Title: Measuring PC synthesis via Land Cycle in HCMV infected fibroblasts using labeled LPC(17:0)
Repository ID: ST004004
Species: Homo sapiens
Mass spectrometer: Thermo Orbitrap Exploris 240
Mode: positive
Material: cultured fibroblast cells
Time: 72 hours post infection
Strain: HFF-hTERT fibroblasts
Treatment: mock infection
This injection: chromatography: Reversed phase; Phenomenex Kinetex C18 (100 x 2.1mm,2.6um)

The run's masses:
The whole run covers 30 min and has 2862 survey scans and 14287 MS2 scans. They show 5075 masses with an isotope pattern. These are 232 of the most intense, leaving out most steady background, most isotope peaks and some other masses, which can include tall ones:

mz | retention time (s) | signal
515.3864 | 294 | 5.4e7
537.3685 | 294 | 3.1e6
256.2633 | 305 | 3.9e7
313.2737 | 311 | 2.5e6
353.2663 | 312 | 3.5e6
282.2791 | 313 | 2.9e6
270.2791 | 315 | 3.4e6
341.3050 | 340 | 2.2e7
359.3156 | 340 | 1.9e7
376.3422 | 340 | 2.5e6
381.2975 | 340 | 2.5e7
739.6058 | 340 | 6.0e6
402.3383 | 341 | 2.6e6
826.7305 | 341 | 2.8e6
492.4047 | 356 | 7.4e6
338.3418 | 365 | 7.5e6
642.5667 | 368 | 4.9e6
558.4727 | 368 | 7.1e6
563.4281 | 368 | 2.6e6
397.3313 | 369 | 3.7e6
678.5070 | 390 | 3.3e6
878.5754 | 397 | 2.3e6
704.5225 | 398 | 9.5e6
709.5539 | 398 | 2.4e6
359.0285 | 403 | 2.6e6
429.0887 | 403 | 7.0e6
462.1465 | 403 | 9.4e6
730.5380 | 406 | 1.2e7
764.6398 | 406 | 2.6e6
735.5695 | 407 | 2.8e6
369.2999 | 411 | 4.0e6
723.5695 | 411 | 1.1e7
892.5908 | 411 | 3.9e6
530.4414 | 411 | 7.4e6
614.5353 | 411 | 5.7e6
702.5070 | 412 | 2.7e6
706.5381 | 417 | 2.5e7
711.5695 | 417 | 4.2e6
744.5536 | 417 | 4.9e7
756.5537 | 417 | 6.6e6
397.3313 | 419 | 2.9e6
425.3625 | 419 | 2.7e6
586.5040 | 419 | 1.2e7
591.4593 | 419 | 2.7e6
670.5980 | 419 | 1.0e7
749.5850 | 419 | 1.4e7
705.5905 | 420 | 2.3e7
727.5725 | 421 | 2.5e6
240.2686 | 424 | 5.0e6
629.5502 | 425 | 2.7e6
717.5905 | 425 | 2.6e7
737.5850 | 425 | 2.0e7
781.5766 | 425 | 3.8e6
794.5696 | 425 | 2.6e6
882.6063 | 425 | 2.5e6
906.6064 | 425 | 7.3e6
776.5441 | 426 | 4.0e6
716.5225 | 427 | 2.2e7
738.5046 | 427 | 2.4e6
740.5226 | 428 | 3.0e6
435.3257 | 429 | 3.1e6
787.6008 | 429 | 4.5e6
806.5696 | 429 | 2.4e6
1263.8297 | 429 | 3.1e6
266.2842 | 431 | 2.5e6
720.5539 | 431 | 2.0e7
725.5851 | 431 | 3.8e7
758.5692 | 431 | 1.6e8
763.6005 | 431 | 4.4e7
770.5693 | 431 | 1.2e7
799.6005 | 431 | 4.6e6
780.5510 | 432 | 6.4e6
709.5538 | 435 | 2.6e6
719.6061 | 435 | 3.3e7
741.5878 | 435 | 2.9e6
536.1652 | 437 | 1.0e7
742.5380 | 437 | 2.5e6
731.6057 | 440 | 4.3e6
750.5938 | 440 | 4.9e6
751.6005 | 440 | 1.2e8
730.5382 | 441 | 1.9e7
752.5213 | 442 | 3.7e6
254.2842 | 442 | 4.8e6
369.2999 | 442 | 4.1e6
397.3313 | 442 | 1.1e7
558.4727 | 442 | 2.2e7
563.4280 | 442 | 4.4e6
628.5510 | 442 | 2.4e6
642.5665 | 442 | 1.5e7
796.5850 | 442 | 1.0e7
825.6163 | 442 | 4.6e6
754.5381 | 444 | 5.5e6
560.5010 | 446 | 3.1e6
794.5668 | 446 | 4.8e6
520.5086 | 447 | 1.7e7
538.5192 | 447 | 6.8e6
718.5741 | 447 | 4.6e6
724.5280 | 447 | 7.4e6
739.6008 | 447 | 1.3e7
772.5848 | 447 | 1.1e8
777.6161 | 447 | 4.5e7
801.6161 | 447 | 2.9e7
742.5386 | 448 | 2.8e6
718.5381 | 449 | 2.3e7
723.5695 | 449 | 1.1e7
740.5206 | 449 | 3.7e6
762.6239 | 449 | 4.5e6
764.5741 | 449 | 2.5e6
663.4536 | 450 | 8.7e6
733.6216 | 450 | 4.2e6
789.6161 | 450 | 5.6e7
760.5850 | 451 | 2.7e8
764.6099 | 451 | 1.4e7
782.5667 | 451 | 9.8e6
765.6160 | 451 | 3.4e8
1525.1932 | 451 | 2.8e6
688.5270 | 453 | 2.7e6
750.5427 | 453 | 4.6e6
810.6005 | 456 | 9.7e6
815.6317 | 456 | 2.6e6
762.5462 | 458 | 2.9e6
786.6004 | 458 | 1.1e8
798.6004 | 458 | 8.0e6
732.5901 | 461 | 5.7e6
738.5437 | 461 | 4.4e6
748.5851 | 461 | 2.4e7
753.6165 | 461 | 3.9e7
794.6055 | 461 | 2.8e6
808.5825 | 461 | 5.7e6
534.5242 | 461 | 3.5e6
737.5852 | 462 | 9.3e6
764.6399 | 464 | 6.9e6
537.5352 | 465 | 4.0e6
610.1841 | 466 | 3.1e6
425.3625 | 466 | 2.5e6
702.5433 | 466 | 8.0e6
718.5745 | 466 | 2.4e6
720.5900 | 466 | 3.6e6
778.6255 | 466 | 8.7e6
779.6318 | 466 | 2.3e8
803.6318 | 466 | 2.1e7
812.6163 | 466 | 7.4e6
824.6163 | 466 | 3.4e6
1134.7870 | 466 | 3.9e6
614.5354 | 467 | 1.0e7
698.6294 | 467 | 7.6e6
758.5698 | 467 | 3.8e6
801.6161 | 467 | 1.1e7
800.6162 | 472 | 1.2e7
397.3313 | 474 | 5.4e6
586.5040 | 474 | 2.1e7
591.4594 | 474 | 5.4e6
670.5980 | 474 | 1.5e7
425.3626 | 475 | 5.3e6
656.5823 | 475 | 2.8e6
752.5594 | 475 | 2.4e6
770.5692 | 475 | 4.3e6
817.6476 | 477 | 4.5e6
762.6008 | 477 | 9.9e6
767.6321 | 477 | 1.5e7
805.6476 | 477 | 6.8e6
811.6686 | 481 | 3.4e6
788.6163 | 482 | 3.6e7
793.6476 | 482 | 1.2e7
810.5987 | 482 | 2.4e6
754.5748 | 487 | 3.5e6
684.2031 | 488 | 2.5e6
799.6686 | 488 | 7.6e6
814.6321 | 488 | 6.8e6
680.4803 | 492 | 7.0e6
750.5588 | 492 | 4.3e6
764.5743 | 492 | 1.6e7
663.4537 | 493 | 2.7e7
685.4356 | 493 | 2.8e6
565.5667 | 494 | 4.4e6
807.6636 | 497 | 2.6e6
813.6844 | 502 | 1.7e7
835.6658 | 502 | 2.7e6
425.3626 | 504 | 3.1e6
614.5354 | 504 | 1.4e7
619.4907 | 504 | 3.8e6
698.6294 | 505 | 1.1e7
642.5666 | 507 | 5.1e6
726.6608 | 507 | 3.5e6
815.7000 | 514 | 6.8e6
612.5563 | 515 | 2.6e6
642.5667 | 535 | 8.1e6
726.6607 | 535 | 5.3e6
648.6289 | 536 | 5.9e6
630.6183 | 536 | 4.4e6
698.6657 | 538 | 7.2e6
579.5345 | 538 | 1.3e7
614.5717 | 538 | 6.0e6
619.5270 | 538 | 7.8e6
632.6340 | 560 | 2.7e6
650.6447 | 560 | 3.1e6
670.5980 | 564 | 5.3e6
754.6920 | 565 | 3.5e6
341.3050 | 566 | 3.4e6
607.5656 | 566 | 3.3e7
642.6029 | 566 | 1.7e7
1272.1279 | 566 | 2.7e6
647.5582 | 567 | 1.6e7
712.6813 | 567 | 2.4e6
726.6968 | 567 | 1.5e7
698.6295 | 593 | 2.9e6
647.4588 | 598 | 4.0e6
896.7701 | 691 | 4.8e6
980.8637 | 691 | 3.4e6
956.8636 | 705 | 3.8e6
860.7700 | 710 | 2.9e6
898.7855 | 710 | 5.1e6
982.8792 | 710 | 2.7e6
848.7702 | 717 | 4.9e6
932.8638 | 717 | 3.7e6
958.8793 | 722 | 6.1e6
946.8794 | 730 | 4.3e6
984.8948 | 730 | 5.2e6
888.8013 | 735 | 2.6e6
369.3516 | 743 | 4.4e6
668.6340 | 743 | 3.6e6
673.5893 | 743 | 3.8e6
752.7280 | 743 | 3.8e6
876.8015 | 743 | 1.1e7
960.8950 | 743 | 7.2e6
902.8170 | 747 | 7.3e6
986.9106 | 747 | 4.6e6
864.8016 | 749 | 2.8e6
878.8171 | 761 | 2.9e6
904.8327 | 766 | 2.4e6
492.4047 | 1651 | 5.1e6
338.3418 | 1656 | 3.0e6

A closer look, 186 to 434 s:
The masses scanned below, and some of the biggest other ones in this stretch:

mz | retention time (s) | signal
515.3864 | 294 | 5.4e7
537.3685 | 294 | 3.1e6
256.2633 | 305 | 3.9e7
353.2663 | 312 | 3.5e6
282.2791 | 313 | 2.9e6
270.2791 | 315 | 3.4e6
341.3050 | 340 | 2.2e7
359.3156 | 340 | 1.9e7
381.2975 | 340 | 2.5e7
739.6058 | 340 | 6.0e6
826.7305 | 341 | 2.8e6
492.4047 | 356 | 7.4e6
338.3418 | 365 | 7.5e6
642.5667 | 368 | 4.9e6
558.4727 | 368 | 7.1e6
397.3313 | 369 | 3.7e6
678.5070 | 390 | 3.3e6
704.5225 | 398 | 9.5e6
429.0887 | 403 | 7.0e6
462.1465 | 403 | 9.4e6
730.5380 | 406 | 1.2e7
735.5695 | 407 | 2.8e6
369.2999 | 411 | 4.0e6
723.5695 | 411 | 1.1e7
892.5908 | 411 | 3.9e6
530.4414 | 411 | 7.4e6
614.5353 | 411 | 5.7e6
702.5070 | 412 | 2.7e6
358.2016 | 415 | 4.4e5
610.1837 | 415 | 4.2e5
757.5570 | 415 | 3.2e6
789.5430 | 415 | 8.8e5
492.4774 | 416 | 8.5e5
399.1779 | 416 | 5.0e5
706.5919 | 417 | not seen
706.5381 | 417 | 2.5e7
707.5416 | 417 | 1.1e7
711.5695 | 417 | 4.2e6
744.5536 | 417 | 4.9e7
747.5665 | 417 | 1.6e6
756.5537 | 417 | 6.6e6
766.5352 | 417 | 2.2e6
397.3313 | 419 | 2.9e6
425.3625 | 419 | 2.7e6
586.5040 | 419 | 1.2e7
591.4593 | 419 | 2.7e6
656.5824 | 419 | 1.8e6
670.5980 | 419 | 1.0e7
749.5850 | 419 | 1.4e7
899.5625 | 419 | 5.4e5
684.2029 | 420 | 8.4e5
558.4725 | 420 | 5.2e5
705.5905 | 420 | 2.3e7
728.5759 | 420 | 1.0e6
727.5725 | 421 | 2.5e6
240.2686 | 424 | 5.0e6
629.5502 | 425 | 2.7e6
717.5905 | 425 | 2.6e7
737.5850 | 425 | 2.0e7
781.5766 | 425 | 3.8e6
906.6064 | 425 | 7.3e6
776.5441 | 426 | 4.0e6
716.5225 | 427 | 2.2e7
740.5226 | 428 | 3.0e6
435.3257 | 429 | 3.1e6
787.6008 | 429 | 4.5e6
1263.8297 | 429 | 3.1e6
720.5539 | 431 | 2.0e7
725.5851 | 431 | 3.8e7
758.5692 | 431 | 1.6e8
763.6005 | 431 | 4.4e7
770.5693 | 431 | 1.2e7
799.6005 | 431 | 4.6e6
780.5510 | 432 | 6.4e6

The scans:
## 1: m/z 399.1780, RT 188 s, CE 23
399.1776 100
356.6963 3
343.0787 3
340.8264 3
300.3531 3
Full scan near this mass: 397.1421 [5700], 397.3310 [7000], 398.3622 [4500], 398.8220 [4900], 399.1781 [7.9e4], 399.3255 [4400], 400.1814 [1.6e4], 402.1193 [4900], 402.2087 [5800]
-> Ion formula probably C18H32KO7+. This ion alone may not settle the call.

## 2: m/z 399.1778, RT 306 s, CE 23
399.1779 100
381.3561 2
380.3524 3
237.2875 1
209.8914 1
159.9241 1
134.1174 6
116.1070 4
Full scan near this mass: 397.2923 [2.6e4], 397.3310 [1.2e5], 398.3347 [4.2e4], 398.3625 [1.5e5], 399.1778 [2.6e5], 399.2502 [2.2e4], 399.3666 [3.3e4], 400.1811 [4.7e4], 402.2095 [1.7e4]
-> Formula: undetermined. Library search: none.

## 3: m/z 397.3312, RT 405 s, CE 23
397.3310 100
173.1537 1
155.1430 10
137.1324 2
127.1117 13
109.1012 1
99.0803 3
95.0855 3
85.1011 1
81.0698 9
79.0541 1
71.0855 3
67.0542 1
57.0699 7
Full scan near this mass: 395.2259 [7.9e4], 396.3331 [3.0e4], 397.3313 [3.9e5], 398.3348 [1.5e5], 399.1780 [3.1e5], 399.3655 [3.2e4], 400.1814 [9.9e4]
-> The ion is C24H45O4+. Confidence 0.99. Class: Fatty Acyls. Possibly formed in the source.
Peak assignments:
57.0699: C4H9+
67.0542: C5H7+
71.0855: C5H11+
79.0541: C6H7+
81.0698: C6H9+
85.1011: C6H13+
95.0855: C7H11+
99.0803: C6H11O+
109.1012: C8H13+
127.1117: C8H15O+
137.1324: C10H17+
155.1430: C10H19O+
173.1537: C10H21O2+
397.3310: precursor

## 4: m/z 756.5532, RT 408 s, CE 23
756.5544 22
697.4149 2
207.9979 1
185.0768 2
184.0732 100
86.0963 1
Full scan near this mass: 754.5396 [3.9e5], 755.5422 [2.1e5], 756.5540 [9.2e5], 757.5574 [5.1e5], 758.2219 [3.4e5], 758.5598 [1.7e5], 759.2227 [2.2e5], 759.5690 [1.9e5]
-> Lipid: PC 34:3 (C42H78NO8P, [M+H]+).
Peak assignments:
184.0732: C5H15NO4P+
756.5544: precursor

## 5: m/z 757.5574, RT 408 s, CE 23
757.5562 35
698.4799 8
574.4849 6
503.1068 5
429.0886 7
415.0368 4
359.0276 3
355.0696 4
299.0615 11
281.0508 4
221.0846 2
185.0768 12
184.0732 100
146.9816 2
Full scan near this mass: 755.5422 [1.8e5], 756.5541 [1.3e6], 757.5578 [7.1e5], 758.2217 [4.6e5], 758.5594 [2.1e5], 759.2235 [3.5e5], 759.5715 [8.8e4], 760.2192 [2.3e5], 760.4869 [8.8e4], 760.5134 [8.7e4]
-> Likely the lipid PC 34:3 (C42H78NO8P, [M+H]+). What was isolated is the M+1 isotope of that ion. Confidence 0.89.

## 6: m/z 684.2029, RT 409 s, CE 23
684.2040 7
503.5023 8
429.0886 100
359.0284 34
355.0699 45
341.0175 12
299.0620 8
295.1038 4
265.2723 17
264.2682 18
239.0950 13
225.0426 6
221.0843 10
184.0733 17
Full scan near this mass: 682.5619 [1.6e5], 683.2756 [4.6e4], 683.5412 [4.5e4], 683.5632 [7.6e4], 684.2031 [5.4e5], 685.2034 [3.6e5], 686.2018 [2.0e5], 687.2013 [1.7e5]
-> Likely siloxane background ion. Confidence 0.95.

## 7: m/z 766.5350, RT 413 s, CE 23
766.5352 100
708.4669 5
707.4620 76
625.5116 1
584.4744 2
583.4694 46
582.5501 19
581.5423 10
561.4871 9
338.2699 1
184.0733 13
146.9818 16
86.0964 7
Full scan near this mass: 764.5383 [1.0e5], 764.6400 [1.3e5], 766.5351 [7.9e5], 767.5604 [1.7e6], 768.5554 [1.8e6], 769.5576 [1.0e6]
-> The ion is C41H78NNaO8P+. Confidence 0.98. Class: Glycerophospholipids.
Peak assignments:
86.0964: C5H12N+
146.9818: C2H5NaO4P+
561.4871: C36H65O4+
707.4620: C38H69NaO8P+
766.5352: precursor

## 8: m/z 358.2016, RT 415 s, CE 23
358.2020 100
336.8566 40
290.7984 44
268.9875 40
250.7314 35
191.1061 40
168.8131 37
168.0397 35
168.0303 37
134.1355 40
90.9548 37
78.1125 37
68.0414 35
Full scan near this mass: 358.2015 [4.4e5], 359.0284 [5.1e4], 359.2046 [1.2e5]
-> Likely siloxane background ion. A better scan would help confirm this. Confidence 0.93.

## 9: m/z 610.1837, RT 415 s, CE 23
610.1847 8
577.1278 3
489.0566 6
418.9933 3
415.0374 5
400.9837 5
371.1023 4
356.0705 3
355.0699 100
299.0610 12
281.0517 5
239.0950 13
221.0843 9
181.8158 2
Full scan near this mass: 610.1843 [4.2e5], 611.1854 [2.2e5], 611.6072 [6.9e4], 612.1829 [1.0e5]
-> Likely siloxane background ion. Confidence 0.95.

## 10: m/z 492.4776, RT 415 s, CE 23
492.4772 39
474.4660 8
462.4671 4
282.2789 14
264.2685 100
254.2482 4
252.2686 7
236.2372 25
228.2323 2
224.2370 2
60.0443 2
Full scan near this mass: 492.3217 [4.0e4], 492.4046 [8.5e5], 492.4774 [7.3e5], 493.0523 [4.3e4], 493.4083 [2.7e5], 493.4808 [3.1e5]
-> A weak lead: Cer 32:1;O2, C32H63NO3, [M+H-H2O]+. Confidence 0.60. The spectrum may be mixed.
Peak assignments:
236.2372: C16H30N+
252.2686: C17H34N+
264.2685: C18H34N+
282.2789: C18H36NO+
462.4671: C31H60NO+
474.4660: C32H60NO+
492.4772: precursor

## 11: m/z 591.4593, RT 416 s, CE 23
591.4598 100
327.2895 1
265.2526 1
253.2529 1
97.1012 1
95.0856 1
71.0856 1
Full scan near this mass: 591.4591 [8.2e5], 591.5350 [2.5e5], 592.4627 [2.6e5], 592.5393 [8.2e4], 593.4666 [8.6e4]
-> Ion formula probably C34H64NaO6+.
Peak assignments:
71.0856: C5H11+
95.0856: C7H11+
97.1012: C7H13+
253.2529: C17H33O+
265.2526: C18H33O+
327.2895: C20H39O3+
591.4598: precursor

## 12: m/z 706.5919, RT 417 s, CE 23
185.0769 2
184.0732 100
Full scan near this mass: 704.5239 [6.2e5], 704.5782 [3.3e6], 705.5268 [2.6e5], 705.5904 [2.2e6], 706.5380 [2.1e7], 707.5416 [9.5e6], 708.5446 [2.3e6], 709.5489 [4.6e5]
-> Likely the lipid SM 34:0;O2 (C39H81N2O6P, [M+H]+). What was isolated is the M+1 isotope of that ion. Confidence 0.76.

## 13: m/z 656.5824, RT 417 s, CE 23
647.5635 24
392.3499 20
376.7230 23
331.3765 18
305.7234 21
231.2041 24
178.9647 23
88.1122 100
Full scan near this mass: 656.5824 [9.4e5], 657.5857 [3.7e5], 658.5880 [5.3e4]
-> The ion is C39H78NO6+. A better scan would help confirm this. Much of the strong signal is not assigned to this ion.

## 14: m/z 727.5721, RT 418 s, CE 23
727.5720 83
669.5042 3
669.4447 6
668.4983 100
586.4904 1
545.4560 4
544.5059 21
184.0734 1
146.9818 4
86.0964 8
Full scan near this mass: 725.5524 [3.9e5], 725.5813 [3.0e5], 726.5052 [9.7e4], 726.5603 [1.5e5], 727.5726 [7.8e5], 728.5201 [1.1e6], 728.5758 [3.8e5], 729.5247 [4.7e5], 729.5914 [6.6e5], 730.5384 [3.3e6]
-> Likely formula C39H81N2O6P ([M+Na]+, ion C39H81N2NaO6P+). Confidence 0.83.
Peak assignments:
86.0964: C5H12N+
544.5059: C34H67NNaO2+
668.4983: C36H72NNaO6P+
727.5720: precursor

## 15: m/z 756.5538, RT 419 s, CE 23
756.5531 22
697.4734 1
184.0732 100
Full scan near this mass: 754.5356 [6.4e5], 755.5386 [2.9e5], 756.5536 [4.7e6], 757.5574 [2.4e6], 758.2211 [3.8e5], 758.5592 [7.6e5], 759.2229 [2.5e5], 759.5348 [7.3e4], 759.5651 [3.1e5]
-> Likely formula C42H78NO8P ([M+H]+, ion C42H79NO8P+). Confidence 0.91. Class: Glycerophospholipids.
Peak assignments:
184.0732: C5H15NO4P+
756.5531: precursor

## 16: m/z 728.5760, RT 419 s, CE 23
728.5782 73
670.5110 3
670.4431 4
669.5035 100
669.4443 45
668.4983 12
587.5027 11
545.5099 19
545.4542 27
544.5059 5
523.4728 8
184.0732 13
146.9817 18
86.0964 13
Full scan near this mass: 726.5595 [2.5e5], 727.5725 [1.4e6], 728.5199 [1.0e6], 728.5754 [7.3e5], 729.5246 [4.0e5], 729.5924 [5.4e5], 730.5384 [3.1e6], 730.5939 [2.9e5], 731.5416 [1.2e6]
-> Ion formula probably C39H81N2NaO6P+. What was isolated is the M+1 isotope of that ion. The spectrum may be mixed.

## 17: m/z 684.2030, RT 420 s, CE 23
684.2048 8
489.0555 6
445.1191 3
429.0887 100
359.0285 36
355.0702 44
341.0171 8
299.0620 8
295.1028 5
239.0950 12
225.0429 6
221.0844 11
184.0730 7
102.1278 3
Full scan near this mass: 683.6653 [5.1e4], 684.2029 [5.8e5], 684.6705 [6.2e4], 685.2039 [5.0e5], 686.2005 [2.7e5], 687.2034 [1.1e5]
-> Likely siloxane background ion. Confidence 0.95.

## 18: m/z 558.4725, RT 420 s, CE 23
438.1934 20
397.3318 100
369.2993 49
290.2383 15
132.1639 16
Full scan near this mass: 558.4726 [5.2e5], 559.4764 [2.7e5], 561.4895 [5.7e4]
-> Ion formula probably C32H64NO6+.
Peak assignments:
369.2993: C22H41O4+
397.3318: C24H45O4+

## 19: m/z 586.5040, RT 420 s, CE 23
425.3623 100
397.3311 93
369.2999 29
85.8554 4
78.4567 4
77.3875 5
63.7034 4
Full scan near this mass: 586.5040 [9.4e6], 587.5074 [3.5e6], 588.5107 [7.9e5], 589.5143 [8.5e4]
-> Likely formula C34H64O6 ([M+NH4]+, ion C34H68NO6+). Confidence 1.00. Class: Glycerolipids.
Peak assignments:
369.2999: C22H41O4+
397.3311: C24H45O4+
425.3623: C26H49O4+

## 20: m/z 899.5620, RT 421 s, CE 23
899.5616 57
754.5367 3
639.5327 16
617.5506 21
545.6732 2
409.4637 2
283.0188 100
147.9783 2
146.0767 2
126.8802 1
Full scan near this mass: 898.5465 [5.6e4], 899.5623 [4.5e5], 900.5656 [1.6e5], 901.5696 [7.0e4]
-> Likely formula C46H85O13P ([M+Na]+, ion C46H85NaO13P+). Confidence 0.88. Class: Glycerophospholipids.
Peak assignments:
283.0188: C6H13NaO9P+
617.5506: C40H73O4+
899.5616: precursor

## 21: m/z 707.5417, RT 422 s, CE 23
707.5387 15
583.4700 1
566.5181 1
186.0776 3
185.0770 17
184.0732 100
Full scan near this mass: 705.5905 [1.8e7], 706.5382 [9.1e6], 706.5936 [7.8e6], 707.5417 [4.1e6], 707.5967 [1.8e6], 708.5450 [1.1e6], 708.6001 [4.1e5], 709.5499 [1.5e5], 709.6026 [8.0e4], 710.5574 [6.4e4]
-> Likely the lipid PC 30:0 (C38H76NO8P, [M+H]+). What was isolated is the M+1 isotope of that ion. Confidence 0.90.

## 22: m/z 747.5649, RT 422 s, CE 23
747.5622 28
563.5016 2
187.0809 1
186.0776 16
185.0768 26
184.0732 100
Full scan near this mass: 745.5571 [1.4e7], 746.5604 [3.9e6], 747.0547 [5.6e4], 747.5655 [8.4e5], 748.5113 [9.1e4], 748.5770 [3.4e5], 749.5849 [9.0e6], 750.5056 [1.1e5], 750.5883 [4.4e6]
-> A weak lead: PC 32:2, C40H76NO8P, [M+NH4]+. This ion alone may not settle the call. Confidence 0.52.
Peak assignments:
184.0732: C5H15NO4P+
747.5622: precursor

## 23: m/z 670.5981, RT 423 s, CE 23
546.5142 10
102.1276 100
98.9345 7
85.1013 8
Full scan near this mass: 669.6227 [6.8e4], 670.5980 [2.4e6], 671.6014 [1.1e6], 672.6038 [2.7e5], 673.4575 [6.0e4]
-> Ion formula probably C40H80NO6+. Confidence 0.51.
Peak assignments:
85.1013: C6H13+
102.1276: C6H16N+

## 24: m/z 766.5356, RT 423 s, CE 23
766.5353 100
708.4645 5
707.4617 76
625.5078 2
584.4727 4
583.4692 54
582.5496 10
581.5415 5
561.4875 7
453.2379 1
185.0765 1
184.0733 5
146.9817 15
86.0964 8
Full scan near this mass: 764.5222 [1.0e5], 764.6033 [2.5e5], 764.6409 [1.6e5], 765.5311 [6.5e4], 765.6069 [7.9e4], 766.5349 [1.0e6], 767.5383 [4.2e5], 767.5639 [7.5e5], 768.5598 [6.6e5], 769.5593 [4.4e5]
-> Likely formula C41H78NO8P ([M+Na]+, ion C41H78NNaO8P+). Confidence 0.96. Class: Glycerophospholipids.
Peak assignments:
86.0964: C5H12N+
146.9817: C2H5NaO4P+
561.4875: C36H65O4+
707.4617: C38H69NaO8P+
766.5353: precursor

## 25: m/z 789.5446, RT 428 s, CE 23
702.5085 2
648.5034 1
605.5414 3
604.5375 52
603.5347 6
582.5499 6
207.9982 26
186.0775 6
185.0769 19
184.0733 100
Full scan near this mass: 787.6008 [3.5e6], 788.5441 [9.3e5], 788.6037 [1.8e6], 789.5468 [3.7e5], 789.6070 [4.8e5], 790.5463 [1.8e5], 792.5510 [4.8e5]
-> Lipid PS 36:2 (C42H78NO10P, [M+H]+); chains and positions are not fixed. What was isolated is the M+1 isotope of that ion. Confidence 0.92. The spectrum may be mixed.

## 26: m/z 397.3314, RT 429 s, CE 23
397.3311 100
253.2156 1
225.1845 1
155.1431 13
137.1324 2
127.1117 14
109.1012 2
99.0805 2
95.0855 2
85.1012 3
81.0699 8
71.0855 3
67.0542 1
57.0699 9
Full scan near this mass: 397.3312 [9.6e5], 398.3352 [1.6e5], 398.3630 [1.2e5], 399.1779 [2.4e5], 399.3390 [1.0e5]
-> Elutes with scan 19, which has this ion among its fragments, so it may be a piece broken off in the ion source. From this scan alone: The ion is C24H45O4+. Confidence 0.99. Class: Fatty Acyls.
Peak assignments:
57.0699: C4H9+
67.0542: C5H7+
71.0855: C5H11+
81.0699: C6H9+
85.1012: C6H13+
95.0855: C7H11+
99.0805: C6H11O+
109.1012: C8H13+
127.1117: C8H15O+
137.1324: C10H17+
155.1431: C10H19O+
225.1845: C14H25O2+
253.2156: C16H29O2+
397.3311: precursor

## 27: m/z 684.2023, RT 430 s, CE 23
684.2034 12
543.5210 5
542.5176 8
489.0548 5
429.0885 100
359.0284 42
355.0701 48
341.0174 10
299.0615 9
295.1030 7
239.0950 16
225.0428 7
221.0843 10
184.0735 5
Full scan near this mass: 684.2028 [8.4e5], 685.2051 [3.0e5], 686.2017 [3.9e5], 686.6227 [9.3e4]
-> Likely siloxane background ion. Confidence 0.95.

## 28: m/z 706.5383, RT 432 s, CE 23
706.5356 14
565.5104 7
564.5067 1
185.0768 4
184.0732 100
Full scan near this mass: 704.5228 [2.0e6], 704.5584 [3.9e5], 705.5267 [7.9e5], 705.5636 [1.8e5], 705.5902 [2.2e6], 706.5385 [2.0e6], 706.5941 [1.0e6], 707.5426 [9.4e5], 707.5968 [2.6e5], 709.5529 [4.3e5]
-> Likely formula C38H76NO8P ([M+H]+, ion C38H77NO8P+). Confidence 0.97. Class: Glycerophospholipids.
Peak assignments:
184.0732: C5H15NO4P+
706.5356: precursor

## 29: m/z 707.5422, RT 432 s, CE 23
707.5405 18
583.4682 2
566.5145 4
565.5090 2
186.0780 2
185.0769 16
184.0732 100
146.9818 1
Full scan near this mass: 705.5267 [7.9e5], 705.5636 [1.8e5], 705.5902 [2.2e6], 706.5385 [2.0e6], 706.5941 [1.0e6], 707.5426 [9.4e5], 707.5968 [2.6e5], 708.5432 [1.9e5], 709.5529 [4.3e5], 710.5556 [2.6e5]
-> Likely the lipid PC 30:0 (C38H76NO8P, [M+H]+). What was isolated is the M+1 isotope of that ion. Confidence 0.90.

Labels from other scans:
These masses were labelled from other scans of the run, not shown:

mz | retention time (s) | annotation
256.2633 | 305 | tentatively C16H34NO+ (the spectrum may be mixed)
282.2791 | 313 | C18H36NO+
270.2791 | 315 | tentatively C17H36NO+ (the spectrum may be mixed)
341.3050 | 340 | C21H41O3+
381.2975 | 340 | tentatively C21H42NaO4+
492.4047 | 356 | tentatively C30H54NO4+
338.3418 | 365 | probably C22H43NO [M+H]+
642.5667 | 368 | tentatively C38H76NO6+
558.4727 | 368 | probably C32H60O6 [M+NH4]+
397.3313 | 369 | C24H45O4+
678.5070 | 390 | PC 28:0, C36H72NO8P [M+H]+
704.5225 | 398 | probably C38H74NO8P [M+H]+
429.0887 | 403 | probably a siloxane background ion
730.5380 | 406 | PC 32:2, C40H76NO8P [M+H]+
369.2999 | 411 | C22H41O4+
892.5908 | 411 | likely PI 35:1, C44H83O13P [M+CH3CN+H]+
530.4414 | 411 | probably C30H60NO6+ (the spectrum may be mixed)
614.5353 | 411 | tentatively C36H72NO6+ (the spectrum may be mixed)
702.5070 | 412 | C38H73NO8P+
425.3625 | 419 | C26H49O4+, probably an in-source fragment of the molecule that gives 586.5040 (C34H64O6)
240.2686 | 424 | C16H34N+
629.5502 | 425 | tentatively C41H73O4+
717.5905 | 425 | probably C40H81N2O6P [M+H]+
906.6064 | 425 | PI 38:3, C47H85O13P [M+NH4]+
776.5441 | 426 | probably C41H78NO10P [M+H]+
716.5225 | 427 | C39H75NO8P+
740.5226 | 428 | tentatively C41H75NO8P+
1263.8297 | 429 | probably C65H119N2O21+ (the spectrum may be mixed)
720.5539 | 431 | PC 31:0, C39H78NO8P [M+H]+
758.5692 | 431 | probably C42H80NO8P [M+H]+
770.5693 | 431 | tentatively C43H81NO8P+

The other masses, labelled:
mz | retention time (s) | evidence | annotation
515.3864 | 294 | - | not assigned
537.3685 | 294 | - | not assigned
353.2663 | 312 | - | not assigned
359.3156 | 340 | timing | probably [M+H]+ of the molecule that gives 381.2975 (tentatively C21H42O4)
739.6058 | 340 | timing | probably [2M+Na]+ of the molecule that gives 381.2975 (tentatively C21H42O4)
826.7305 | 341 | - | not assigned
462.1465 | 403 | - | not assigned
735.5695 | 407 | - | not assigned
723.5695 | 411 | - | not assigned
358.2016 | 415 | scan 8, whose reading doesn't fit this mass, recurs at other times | not assigned (perhaps background, or a peak's tail)
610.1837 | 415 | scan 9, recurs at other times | probably a siloxane background ion (perhaps background, or a peak's tail)
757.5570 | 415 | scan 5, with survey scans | probably an isotope peak of 756.5537
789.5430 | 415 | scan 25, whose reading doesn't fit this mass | not assigned
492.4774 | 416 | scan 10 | tentatively Cer 32:1;O2, C32H63NO3 [M+H-H2O]+ (the spectrum may be mixed)
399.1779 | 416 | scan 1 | tentatively C18H32KO7+
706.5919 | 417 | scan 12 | perhaps an isotope peak of C39H82N2O6P+ (not in the survey scan, so doubtful)
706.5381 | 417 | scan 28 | probably C38H76NO8P [M+H]+
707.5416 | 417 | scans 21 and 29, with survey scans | probably an isotope peak of 706.5381
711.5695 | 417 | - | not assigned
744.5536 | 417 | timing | probably [M+H]+ of the molecule that gives 766.5352 (C41H78NO8P)
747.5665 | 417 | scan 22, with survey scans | probably an isotope peak of 744.5536, and not the ion that its scan alone suggests
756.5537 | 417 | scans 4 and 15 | PC 34:3, C42H78NO8P [M+H]+
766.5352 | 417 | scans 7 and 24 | probably C41H78NO8P [M+Na]+
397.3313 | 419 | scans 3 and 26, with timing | C24H45O4+, probably an in-source fragment of the molecule that gives 586.5040 (C34H64O6)
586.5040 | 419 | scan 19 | probably C34H64O6 [M+NH4]+
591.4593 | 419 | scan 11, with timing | probably [M+Na]+ of the molecule that gives 586.5040 (C34H64O6)
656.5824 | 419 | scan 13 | probably C39H78NO6+ (the spectrum may be mixed)
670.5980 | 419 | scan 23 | tentatively C40H80NO6+
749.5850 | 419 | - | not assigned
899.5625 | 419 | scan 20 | probably C46H85O13P [M+Na]+
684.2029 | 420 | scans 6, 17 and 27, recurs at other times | probably a siloxane background ion (perhaps background, or a peak's tail)
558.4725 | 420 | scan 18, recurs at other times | tentatively C32H64NO6+ (perhaps background, or a peak's tail)
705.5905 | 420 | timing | probably [M+H]+ of the molecule that gives 727.5725 (C39H81N2O6P)
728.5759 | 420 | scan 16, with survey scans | probably an isotope peak of 727.5725
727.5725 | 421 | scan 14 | probably C39H81N2O6P [M+Na]+
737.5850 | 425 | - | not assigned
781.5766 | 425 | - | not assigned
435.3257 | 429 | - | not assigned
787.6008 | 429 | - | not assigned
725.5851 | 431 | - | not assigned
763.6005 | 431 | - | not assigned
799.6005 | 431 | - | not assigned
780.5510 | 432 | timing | probably [M+Na]+ of the molecule that gives 758.5692 (C42H80NO8P)

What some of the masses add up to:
- At 340 s, 3 masses probably come from one molecule, C21H42O4: 381.2975 [M+Na]+, 359.3156 [M+H]+ and 739.6058 [2M+Na]+.
- At 417 s, 2 masses probably come from one molecule, C41H78NO8P: 766.5352 [M+Na]+ and 744.5536 [M+H]+.
- At 419 s, 4 masses probably come from one molecule, C34H64O6: 586.5040 [M+NH4]+, 591.4593 [M+Na]+, 397.3313 fragment and 425.3625 fragment.
- At 421 s, 2 masses probably come from one molecule, C39H81N2O6P: 727.5725 [M+Na]+ and 705.5905 [M+H]+.
- At 431 s, 2 masses probably come from one molecule, C42H80NO8P: 758.5692 [M+H]+ and 780.5510 [M+Na]+.